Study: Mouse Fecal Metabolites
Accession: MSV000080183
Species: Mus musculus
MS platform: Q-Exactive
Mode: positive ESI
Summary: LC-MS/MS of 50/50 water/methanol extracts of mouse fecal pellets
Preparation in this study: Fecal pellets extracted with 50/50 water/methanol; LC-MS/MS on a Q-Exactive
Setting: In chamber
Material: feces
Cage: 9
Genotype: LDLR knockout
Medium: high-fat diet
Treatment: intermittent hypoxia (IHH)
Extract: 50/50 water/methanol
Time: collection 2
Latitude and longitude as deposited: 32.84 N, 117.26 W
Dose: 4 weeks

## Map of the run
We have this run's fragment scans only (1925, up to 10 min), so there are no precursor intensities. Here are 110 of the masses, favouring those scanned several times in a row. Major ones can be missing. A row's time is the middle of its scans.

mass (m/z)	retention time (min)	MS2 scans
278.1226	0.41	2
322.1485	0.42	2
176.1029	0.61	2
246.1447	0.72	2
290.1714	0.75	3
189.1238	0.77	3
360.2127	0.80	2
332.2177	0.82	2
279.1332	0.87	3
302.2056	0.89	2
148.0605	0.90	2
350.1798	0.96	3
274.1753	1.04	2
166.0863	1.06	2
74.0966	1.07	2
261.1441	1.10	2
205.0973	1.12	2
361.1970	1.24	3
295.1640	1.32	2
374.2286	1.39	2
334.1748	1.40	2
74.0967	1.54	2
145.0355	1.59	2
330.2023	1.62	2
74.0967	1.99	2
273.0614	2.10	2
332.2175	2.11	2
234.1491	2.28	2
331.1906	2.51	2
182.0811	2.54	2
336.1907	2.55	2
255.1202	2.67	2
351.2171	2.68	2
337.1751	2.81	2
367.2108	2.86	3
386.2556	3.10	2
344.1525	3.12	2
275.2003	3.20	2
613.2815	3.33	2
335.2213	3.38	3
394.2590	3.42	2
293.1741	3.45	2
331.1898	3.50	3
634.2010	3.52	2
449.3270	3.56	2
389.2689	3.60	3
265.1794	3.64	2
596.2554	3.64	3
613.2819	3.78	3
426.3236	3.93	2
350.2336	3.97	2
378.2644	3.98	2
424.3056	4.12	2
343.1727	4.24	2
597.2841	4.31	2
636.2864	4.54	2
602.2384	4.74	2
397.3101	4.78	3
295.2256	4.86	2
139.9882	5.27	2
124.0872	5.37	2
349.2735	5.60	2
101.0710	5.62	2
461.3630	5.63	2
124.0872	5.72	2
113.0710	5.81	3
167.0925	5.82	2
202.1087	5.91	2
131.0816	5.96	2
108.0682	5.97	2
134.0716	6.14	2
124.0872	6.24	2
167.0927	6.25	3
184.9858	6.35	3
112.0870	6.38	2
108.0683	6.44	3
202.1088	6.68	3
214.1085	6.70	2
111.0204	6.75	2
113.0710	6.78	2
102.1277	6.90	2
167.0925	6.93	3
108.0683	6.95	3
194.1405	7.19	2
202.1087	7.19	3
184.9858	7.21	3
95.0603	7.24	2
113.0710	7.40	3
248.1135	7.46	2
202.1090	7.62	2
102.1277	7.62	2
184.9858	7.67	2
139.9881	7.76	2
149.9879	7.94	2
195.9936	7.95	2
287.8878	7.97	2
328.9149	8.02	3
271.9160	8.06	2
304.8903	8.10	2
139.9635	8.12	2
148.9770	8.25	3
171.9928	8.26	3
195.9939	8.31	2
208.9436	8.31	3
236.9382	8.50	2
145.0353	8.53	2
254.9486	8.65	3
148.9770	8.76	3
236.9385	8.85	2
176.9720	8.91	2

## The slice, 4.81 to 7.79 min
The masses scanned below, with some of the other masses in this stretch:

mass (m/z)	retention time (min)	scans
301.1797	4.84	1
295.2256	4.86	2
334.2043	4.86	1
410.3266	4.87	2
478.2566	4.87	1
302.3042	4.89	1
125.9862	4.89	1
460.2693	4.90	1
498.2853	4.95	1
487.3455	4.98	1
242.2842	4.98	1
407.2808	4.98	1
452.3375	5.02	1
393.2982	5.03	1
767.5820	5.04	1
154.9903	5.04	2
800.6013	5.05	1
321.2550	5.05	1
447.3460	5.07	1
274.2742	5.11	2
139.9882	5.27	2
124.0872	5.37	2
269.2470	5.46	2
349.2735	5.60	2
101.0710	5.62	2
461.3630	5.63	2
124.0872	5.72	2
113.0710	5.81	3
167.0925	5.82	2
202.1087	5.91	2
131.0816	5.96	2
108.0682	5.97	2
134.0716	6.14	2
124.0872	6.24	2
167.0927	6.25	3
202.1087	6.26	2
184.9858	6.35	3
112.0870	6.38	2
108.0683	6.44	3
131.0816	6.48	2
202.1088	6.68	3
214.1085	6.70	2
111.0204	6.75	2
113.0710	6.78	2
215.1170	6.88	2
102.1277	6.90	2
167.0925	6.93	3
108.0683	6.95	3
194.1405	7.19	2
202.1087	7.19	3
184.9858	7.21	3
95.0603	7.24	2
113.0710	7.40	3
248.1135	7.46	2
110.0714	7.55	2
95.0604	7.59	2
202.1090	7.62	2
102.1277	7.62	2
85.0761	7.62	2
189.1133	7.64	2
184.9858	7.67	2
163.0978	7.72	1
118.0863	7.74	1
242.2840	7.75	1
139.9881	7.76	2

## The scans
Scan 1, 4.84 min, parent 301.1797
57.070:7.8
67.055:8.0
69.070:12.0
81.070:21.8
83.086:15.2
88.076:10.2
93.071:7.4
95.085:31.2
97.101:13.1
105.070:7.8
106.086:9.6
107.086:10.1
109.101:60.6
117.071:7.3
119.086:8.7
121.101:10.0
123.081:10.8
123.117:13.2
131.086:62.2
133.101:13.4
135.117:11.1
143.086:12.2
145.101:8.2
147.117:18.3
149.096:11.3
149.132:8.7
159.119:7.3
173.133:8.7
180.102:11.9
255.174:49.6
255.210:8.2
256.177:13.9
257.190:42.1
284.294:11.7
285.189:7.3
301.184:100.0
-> Losses from the precursor: CO2 to 257.190, CH2O2 to 255.174. Small ions: 173.133 C13H17+, 149.132 C11H17+, 147.117 C11H15+, 145.101 C11H13+, 143.086 C11H11+, 135.117 C10H15+, 133.101 C10H13+, 131.086 C10H11+, 123.117 C9H15+, 121.101 C9H13+, 119.086 C9H11+, 109.101 C8H13+, 107.086 C8H11+, 106.086 C4H12NO2+, 105.070 C8H9+, 97.101 C7H13+, 95.085 C7H11+, 93.071 C7H9+, 88.076 C4H10NO+, 83.086 C6H11+, 81.070 C6H9+, 69.070 C5H9+, 67.055 C5H7+, 57.070 C4H9+. No confident formula. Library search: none.

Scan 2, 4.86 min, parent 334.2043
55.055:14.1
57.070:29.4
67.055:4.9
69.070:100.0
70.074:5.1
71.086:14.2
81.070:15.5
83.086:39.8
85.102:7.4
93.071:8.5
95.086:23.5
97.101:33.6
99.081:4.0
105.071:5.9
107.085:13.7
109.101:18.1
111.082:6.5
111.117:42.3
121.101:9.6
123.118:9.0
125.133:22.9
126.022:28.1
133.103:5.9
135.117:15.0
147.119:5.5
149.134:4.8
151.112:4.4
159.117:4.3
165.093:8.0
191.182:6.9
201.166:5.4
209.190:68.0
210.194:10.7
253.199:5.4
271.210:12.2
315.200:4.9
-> Ion C16H32NO4S+, likely [M+H]+ of C16H31NO4S; structure open.
Fragment ions:
  209.190 C14H25O+ (loss of C2H7NO3S)
  159.117 C12H15+
  151.112 C10H15O+
  135.117 C10H15+
  126.022 C2H8NO3S+
  125.133 C9H17+
  121.101 C9H13+
  111.117 C8H15+
  111.082 C7H11O+
  109.101 C8H13+
  107.085 C8H11+
  105.071 C8H9+
  99.081 C6H11O+
  97.101 C7H13+
  95.086 C7H11+
  93.071 C7H9+
  85.102 C6H13+
  83.086 C6H11+
  81.070 C6H9+
  71.086 C5H11+
  69.070 C5H9+
  67.055 C5H7+
  57.070 C4H9+
  55.055 C4H7+

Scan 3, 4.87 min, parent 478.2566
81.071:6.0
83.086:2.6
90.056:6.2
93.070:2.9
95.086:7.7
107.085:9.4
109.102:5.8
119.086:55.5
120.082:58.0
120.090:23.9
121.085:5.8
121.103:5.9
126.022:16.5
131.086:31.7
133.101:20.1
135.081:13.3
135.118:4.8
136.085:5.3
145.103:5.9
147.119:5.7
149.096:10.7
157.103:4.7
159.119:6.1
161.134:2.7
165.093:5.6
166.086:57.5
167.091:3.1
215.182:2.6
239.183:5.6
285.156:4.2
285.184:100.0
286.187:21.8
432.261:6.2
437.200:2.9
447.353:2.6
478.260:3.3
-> Ion C29H36NO5+, likely [M+H]+ of C29H35NO5; structure open. This scan alone may not settle the call.
Fragment ions:
  478.260 C29H36NO5+ (precursor)
  285.184 C19H25O2+ (loss of C10H11NO3)
  166.086 C9H12NO2+
  149.096 C10H13O+
  135.118 C10H15+
  135.081 C9H11O+
  133.101 C10H13+
  131.086 C10H11+
  119.086 C9H11+
  109.102 C8H13+
  107.085 C8H11+
  95.086 C7H11+
  90.056 C3H8NO2+
  81.071 C6H9+

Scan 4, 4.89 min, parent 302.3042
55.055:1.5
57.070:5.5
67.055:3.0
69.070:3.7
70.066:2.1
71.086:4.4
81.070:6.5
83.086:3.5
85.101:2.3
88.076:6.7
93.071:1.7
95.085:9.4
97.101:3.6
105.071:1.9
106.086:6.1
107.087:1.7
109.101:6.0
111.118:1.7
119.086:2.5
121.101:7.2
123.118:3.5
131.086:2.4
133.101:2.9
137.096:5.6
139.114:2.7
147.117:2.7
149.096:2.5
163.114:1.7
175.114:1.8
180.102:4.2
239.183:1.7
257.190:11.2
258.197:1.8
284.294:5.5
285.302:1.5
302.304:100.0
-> Composition C18H40NO2+; not identified further. This scan alone may not settle the call.
Fragment ions:
  302.304 C18H40NO2+ (precursor)
  284.294 C18H38NO+ (loss of H2O)
  121.101 C9H13+
  109.101 C8H13+
  97.101 C7H13+
  95.085 C7H11+
  93.071 C7H9+
  85.101 C6H13+
  83.086 C6H11+
  81.070 C6H9+
  71.086 C5H11+
  69.070 C5H9+
  67.055 C5H7+
  57.070 C4H9+
  55.055 C4H7+

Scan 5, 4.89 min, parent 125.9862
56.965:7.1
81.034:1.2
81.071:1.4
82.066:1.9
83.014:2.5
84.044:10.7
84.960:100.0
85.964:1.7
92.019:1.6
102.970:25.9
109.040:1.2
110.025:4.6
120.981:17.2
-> Probably not a sample metabolite as such: calcium adduct ion, CaC3H4NO2+.

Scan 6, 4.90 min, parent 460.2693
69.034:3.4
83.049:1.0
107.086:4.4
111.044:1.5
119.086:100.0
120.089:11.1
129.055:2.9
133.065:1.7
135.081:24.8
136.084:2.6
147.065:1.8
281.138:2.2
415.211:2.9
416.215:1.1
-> Small ions: 119.086 C9H11+. No confident formula. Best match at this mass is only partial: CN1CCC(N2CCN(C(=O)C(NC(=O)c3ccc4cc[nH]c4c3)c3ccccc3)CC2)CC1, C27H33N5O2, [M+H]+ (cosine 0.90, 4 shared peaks).

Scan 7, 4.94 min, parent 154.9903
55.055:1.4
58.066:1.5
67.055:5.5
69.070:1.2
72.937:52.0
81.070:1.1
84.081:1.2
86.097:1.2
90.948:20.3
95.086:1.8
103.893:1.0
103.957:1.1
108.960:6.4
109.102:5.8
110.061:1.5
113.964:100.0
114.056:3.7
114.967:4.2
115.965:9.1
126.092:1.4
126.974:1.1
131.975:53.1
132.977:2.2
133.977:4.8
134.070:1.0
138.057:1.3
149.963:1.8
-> Reads as inorganic or metal-containing ion.

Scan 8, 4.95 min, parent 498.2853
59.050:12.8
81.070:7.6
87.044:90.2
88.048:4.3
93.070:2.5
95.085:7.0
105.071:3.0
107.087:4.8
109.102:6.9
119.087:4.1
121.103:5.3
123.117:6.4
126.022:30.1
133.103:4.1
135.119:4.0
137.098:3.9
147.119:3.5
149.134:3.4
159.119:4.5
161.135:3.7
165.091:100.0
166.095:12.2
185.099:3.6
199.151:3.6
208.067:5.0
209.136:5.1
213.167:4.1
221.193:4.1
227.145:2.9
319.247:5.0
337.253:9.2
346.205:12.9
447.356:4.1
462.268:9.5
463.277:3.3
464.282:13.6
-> Ion C26H44NO6S+, likely [M+H]+ of C26H43NO6S; structure open. Class: Prenol lipids.
Fragment ions:
  462.268 C26H40NO4S+ (loss of 2 H2O)
  346.205 C17H32NO4S+ (loss of C9H12O2)
  337.253 C24H33O+
  213.167 C13H25S+
  209.136 C13H21S+
  165.091 C10H13O2+
  126.022 C2H8NO3S+
  123.117 C9H15+
  109.102 C8H13+
  95.085 C7H11+
  87.044 C4H7O2+
  81.070 C6H9+
  59.050 C3H7O+
Structure candidates for C26H43NO6S [M+H]+, most likely first:
  Cc1c(C)c2c(c(C)c1O)CCC(C)(CCCC(C)CCCC(C)C(=O)NCCS(=O)(=O)O)O2 (in silico), p=0.15
  something else, p=0.85

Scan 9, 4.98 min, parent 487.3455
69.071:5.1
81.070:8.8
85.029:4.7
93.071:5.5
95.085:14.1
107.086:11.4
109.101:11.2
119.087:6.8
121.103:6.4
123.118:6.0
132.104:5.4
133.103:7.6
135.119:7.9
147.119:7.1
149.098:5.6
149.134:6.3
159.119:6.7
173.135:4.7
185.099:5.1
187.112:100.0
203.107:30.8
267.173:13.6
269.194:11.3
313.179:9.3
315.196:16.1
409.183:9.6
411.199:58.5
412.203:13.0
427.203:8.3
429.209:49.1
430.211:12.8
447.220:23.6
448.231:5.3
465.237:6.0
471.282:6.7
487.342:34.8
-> Small ions: 109.101 C8H13+, 107.086 C8H11+, 95.085 C7H11+, 93.071 C7H9+, 81.070 C6H9+, 69.071 C5H9+. No confident formula. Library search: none.

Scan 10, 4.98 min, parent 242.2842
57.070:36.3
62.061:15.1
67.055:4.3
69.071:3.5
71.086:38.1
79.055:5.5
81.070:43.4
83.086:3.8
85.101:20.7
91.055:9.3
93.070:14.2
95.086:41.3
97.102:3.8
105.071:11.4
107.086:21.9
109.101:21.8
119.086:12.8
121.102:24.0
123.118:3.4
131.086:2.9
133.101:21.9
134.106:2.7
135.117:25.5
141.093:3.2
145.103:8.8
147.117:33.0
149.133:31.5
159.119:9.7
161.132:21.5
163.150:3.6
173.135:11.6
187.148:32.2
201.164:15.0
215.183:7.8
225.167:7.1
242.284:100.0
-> Composition C16H36N+; not identified further.

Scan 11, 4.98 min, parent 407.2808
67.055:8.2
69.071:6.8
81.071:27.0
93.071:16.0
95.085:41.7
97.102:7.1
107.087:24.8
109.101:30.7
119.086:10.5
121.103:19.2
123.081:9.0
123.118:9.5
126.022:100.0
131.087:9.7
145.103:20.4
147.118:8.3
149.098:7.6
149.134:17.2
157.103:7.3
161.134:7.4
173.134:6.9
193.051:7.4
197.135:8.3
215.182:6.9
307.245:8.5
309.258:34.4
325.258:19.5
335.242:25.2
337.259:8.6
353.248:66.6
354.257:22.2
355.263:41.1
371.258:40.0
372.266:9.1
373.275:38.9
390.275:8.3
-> Ion C24H39O5+, likely [M+H]+ of C24H38O5; structure open. Class: Steroids and steroid derivatives.
Fragment ions:
  371.258 C24H35O3+ (loss of 2 H2O)
  354.257 C24H34O2+•
  353.248 C24H33O2+ (loss of 3 H2O)
  309.258 C23H33+
  123.081 C8H11O+
  119.086 C9H11+
  109.101 C8H13+
  107.087 C8H11+
  97.102 C7H13+
  95.085 C7H11+
  93.071 C7H9+
  81.071 C6H9+
  69.071 C5H9+
  67.055 C5H7+

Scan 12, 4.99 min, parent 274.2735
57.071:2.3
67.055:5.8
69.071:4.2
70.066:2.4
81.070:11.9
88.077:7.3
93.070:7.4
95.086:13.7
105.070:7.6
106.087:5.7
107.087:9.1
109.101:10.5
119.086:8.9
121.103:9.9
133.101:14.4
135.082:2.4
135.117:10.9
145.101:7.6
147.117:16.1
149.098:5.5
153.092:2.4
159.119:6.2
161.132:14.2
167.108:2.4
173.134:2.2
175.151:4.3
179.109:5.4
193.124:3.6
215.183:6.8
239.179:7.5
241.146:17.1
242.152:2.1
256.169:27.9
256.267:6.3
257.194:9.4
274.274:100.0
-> Tentative composition C16H36NO2+.

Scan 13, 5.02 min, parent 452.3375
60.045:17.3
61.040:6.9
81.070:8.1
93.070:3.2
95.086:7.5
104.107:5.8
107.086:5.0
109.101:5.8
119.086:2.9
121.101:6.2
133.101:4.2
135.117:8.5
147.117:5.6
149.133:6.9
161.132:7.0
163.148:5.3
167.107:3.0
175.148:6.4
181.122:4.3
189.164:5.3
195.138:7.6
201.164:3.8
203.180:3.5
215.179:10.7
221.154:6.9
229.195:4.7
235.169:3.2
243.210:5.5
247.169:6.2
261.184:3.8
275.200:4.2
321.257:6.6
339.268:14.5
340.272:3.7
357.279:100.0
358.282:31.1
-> Ion C26H46NO5+, likely [M+NH4]+ of C26H42O5; structure open. Class: Steroids and steroid derivatives.
Fragment ions:
  357.279 C24H37O2+
  339.268 C24H35O+
  321.257 C24H33+
  275.200 C18H27O2+ (loss of C8H19NO3)
  247.169 C16H23O2+
  243.210 C18H27+
  229.195 C17H25+
  221.154 C14H21O2+
  215.179 C16H23+
  195.138 C12H19O2+
  189.164 C14H21+
  181.122 C11H17O2+
  175.148 C13H19+
  163.148 C12H19+
  161.132 C12H17+
  149.133 C11H17+
  147.117 C11H15+
  135.117 C10H15+
  133.101 C10H13+
  121.101 C9H13+
  109.101 C8H13+
  107.086 C8H11+
  95.086 C7H11+
  81.070 C6H9+
Structure candidates for C26H42O5 [M+NH4]+, most likely first:
  CC(=O)OC1CC2CC(O)CCC2(C)C2CCC3(C)C(C(C)CCC(=O)O)CCC3C12, p=0.11
  CC(=O)OC1CCC2(C)C(CCC3C2CC(O)C2(C)C(C(C)CCC(=O)O)CCC32)C1, p=0.10
  CC(=O)OC1CCC2(C)C(C1)CC(O)C1C2CCC2(C)C(C(C)CCC(=O)O)CCC12, p=0.09
  CC(=O)OC1CC2C(CCC3CC(O)CCC32C)C2CCC(C(C)CCC(=O)O)C12C, p=0.05
  something else, p=0.65

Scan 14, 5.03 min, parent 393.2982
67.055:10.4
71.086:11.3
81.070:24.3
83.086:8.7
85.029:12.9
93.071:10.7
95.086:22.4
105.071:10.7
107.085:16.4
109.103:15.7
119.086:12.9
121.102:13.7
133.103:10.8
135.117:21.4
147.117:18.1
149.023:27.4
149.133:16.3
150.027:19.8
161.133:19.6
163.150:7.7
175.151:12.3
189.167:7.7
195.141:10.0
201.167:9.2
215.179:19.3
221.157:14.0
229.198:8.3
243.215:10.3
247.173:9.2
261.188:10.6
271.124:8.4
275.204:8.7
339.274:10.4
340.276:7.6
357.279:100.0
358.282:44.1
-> Ion C24H41O4+, likely [M+H]+ of C24H40O4; structure open. Class: Steroids and steroid derivatives.
Fragment ions:
  357.279 C24H37O2+ (loss of 2 H2O)
  215.179 C16H23+ (loss of C8H18O4)
  161.133 C12H17+
  149.133 C11H17+
  149.023 C8H5O3+
  147.117 C11H15+
  135.117 C10H15+
  121.102 C9H13+
  119.086 C9H11+
  107.085 C8H11+
  105.071 C8H9+
  95.086 C7H11+
  93.071 C7H9+
  85.029 C4H5O2+
  83.086 C6H11+
  81.070 C6H9+
  71.086 C5H11+
  67.055 C5H7+
Structure candidates, most likely first:
  Hyodeoxycholic acid, CC(CCC(=O)O)C1CCC2C3CC(O)C4CC(O)CCC4(C)C3CCC12C as [M+H]+, p=0.07
  1beta,3alpha-Dihydroxy-5beta-cholan-24-oic Acid, CC(CCC(=O)O)C1CCC2C3CCC4CC(O)CC(O)C4(C)C3CCC12C as [M+H]+, p=0.06
  Deoxycholic acid, CC(CCC(=O)O)C1CCC2C3CCC4CC(O)CCC4(C)C3CC(O)C12C as [M+H]+, p=0.06
  CC(CCC(=O)O)C1CCC(C)C2C(O)CC3CC(O)CCC3(C)C2CC(O)C1 as [M+H-H2O]+, p=0.06
  CC(CCC(=O)O)C1CCC2C3CCC4CC(O)CCC4(C)C3C(O)CC12C as [M+H]+, p=0.05
  something else, p=0.70

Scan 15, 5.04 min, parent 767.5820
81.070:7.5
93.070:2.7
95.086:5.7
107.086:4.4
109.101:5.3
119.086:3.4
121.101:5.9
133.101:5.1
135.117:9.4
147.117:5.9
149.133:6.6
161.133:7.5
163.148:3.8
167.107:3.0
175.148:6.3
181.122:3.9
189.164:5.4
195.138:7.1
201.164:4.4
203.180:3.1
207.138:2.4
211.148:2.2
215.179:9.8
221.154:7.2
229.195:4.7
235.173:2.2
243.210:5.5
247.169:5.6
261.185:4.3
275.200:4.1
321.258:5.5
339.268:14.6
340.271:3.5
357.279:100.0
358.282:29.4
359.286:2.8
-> Tentatively CC(CCC(=O)OC1CCC2(C)C(CCC3C2CC(O)C2(C)C(C(C)CCC(=O)O)CCC32)C1)C1CCC2C3CCC4CC(O)CCC4(C)C3CC(O)C12C or a related isomer (C48H78O7, [M+H]+). Class: Steroids and steroid derivatives.
Fragment ions:
  357.279 C24H37O2+
  339.268 C24H35O+
  321.258 C24H33+
  275.200 C18H27O2+
  261.185 C17H25O2+
  247.169 C16H23O2+
  243.210 C18H27+
  229.195 C17H25+
  221.154 C14H21O2+
  215.179 C16H23+
  201.164 C15H21+
  195.138 C12H19O2+
  189.164 C14H21+
  175.148 C13H19+
  161.133 C12H17+
  149.133 C11H17+
  147.117 C11H15+
  135.117 C10H15+
  133.101 C10H13+
  121.101 C9H13+
  109.101 C8H13+
  107.086 C8H11+
  95.086 C7H11+
  81.070 C6H9+

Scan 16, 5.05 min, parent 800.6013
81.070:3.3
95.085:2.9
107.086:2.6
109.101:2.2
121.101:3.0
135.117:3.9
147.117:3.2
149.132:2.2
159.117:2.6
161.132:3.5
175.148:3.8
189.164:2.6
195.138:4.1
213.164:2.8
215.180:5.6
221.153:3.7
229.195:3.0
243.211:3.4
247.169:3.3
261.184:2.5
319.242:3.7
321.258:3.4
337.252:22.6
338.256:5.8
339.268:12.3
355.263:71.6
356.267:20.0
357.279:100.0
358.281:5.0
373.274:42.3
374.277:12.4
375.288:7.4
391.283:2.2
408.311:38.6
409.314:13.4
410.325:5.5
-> Tentative composition C48H82NO8+. Another ion of the same compound would help confirm this.
Fragment ions:
  410.325 C24H44NO4+
  408.311 C24H42NO4+
  375.288 C24H39O3+
  373.274 C24H37O3+
  357.279 C24H37O2+
  355.263 C24H35O2+
  339.268 C24H35O+
  337.252 C24H33O+
  215.180 C16H23+
  195.138 C12H19O2+

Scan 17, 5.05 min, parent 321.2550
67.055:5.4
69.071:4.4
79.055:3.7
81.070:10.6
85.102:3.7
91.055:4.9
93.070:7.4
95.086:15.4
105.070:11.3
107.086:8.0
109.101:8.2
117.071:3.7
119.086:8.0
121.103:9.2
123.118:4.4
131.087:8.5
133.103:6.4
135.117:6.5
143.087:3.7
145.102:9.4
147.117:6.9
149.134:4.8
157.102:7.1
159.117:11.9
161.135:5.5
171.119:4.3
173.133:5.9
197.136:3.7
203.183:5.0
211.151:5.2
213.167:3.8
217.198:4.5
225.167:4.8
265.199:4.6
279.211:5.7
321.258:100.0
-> Small ions: 173.133 C13H17+, 159.117 C12H15+, 157.102 C12H13+, 147.117 C11H15+, 145.102 C11H13+, 135.117 C10H15+, 119.086 C9H11+, 109.101 C8H13+, 107.086 C8H11+, 105.070 C8H9+, 95.086 C7H11+, 93.070 C7H9+, 91.055 C7H7+, 85.102 C6H13+, 81.070 C6H9+, 79.055 C6H7+, 69.071 C5H9+, 67.055 C5H7+. No confident formula. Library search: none.

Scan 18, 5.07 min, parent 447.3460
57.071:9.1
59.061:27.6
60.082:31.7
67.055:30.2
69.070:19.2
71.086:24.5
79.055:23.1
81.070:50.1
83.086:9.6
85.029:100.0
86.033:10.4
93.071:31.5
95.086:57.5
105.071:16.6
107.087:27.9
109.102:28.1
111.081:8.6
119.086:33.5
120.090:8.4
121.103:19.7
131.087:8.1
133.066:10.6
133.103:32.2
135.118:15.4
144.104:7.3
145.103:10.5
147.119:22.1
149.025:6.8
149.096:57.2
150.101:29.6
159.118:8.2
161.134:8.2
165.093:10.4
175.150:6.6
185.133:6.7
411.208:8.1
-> Small ions: 161.134 C12H17+, 119.086 C9H11+, 111.081 C7H11O+, 95.086 C7H11+, 93.071 C7H9+, 85.029 C4H5O2+, 83.086 C6H11+, 81.070 C6H9+, 79.055 C6H7+, 71.086 C5H11+, 69.070 C5H9+, 67.055 C5H7+, 60.082 C3H10N+, 59.061 C2H7N2+, 57.071 C4H9+. No confident formula. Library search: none.

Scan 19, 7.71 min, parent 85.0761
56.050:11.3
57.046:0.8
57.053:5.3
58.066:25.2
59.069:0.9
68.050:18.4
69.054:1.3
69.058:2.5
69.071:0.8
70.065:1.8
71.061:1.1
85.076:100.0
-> Composition C4H9N2+; not identified further.
Fragment ions:
  85.076 C4H9N2+ (precursor)
  71.061 C3H7N2+ (loss of CH2)
  68.050 C4H6N+ (loss of NH3)
  58.066 C3H8N+ (loss of HCN)
  56.050 C3H6N+ (loss of CH3N)

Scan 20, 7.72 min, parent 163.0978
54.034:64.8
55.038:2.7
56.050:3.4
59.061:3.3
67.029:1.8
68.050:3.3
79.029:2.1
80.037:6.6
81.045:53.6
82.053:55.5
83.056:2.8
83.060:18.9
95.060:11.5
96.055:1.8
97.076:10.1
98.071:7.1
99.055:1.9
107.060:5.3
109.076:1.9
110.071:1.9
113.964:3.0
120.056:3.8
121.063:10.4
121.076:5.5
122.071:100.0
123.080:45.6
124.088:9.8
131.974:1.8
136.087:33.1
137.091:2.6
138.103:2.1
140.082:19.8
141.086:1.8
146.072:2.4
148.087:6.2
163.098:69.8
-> Composition C8H11N4+; not identified further.
Fragment ions:
  163.098 C8H11N4+ (precursor)
  136.087 C7H10N3+ (loss of HCN)
  124.088 C6H10N3+ (loss of C2HN)
  123.080 C6H9N3+•
  122.071 C6H8N3+ (loss of C2H3N)
  121.076 C7H9N2+ (loss of CH2N2)
  121.063 C6H7N3+•
  107.060 C6H7N2+ (loss of C2H4N2)
  98.071 C4H8N3+ (loss of C4H3N)
  97.076 C5H9N2+ (loss of C3H2N2)
  95.060 C5H7N2+ (loss of C3H4N2)
  83.060 C4H7N2+ (loss of C4H4N2)
  81.045 C4H5N2+ (loss of C4H6N2)
  54.034 C3H4N+ (loss of C5H7N3)

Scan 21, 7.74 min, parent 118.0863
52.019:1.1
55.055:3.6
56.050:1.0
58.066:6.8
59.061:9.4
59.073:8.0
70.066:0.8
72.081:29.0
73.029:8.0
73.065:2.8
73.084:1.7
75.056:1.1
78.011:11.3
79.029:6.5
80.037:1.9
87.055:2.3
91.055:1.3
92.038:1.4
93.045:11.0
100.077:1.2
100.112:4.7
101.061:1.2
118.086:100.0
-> Composition C5H12NO2+; not identified further.
Fragment ions:
  118.086 C5H12NO2+ (precursor)
  101.061 C5H9O2+ (loss of NH3)
  100.077 C5H10NO+ (loss of H2O)
  73.065 C4H9O+ (loss of CH3NO)
  73.029 C3H5O2+ (loss of C2H7N)
  72.081 C4H10N+ (loss of CH2O2)
  58.066 C3H8N+ (loss of C2H4O2)
  55.055 C4H7+ (loss of CH5NO2)

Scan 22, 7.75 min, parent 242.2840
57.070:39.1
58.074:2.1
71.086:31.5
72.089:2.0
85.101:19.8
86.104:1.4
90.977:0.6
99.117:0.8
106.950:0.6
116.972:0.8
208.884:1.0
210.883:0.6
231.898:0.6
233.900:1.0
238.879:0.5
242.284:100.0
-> Composition C16H36N+; not identified further. Class: Organonitrogen compounds.
Fragment ions:
  242.284 C16H36N+ (precursor)
  85.101 C6H13+ (loss of C10H23N)
  71.086 C5H11+ (loss of C11H25N)
  57.070 C4H9+ (loss of C12H27N)

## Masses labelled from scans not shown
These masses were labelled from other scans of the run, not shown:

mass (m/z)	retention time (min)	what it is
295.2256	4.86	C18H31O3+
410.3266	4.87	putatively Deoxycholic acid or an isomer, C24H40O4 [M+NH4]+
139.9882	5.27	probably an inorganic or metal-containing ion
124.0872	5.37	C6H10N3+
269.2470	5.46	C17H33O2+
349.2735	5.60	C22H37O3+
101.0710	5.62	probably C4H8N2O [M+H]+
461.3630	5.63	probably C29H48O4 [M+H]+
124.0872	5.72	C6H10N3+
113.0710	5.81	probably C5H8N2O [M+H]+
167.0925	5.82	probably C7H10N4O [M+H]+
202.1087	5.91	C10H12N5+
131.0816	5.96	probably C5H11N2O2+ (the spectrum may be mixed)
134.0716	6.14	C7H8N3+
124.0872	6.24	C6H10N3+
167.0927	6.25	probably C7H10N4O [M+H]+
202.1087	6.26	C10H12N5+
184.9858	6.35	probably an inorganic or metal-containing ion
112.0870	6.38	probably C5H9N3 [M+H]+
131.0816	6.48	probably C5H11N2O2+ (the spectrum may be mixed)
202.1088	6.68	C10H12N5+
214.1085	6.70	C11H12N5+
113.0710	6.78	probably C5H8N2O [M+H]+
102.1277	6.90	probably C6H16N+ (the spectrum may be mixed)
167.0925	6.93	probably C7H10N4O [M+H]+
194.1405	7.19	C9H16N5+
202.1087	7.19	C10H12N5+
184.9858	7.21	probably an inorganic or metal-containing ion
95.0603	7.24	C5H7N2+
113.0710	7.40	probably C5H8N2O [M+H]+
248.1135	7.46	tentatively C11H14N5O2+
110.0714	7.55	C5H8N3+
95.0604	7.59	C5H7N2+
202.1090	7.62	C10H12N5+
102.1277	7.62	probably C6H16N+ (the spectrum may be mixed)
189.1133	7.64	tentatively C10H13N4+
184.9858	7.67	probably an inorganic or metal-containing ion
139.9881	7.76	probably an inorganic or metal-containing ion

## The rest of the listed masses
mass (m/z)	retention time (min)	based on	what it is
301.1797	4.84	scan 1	not assigned
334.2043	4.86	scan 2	probably C16H31NO4S [M+H]+
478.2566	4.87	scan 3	probably C29H35NO5 [M+H]+
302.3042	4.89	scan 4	probably C18H40NO2+
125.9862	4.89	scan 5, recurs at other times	probably a calcium adduct ion (perhaps background, or a peak's tail)
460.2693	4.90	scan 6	not assigned
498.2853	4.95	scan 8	probably C26H43NO6S [M+H]+
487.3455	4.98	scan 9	not assigned
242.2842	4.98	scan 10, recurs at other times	probably C16H36N+ (perhaps background, or a peak's tail)
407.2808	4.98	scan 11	probably C24H38O5 [M+H]+
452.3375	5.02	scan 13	probably C26H42O5 [M+NH4]+
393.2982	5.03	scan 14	probably C24H40O4 [M+H]+
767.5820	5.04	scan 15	tentatively CC(CCC(=O)OC1CCC2(C)C(CCC3C2CC(O)C2(C)C(C(C)CCC(=O)O)CCC32)C1)C1CCC2C3CCC4CC(O)CCC4(C)C3CC(O)C12C or an isomer, C48H78O7 [M+H]+
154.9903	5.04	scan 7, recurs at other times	probably an inorganic or metal-containing ion (perhaps background, or a peak's tail)
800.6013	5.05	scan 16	tentatively C48H82NO8+
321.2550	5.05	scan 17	not assigned
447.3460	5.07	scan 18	not assigned
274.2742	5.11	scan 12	tentatively C16H36NO2+
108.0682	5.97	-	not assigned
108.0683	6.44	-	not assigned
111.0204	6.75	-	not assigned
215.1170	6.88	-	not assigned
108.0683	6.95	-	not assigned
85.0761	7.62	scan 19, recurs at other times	C4H9N2+ (perhaps background, or a peak's tail)
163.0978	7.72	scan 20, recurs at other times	C8H11N4+ (perhaps background, or a peak's tail)
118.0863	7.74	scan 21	C5H12NO2+
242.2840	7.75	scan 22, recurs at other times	C16H36N+ (perhaps background, or a peak's tail)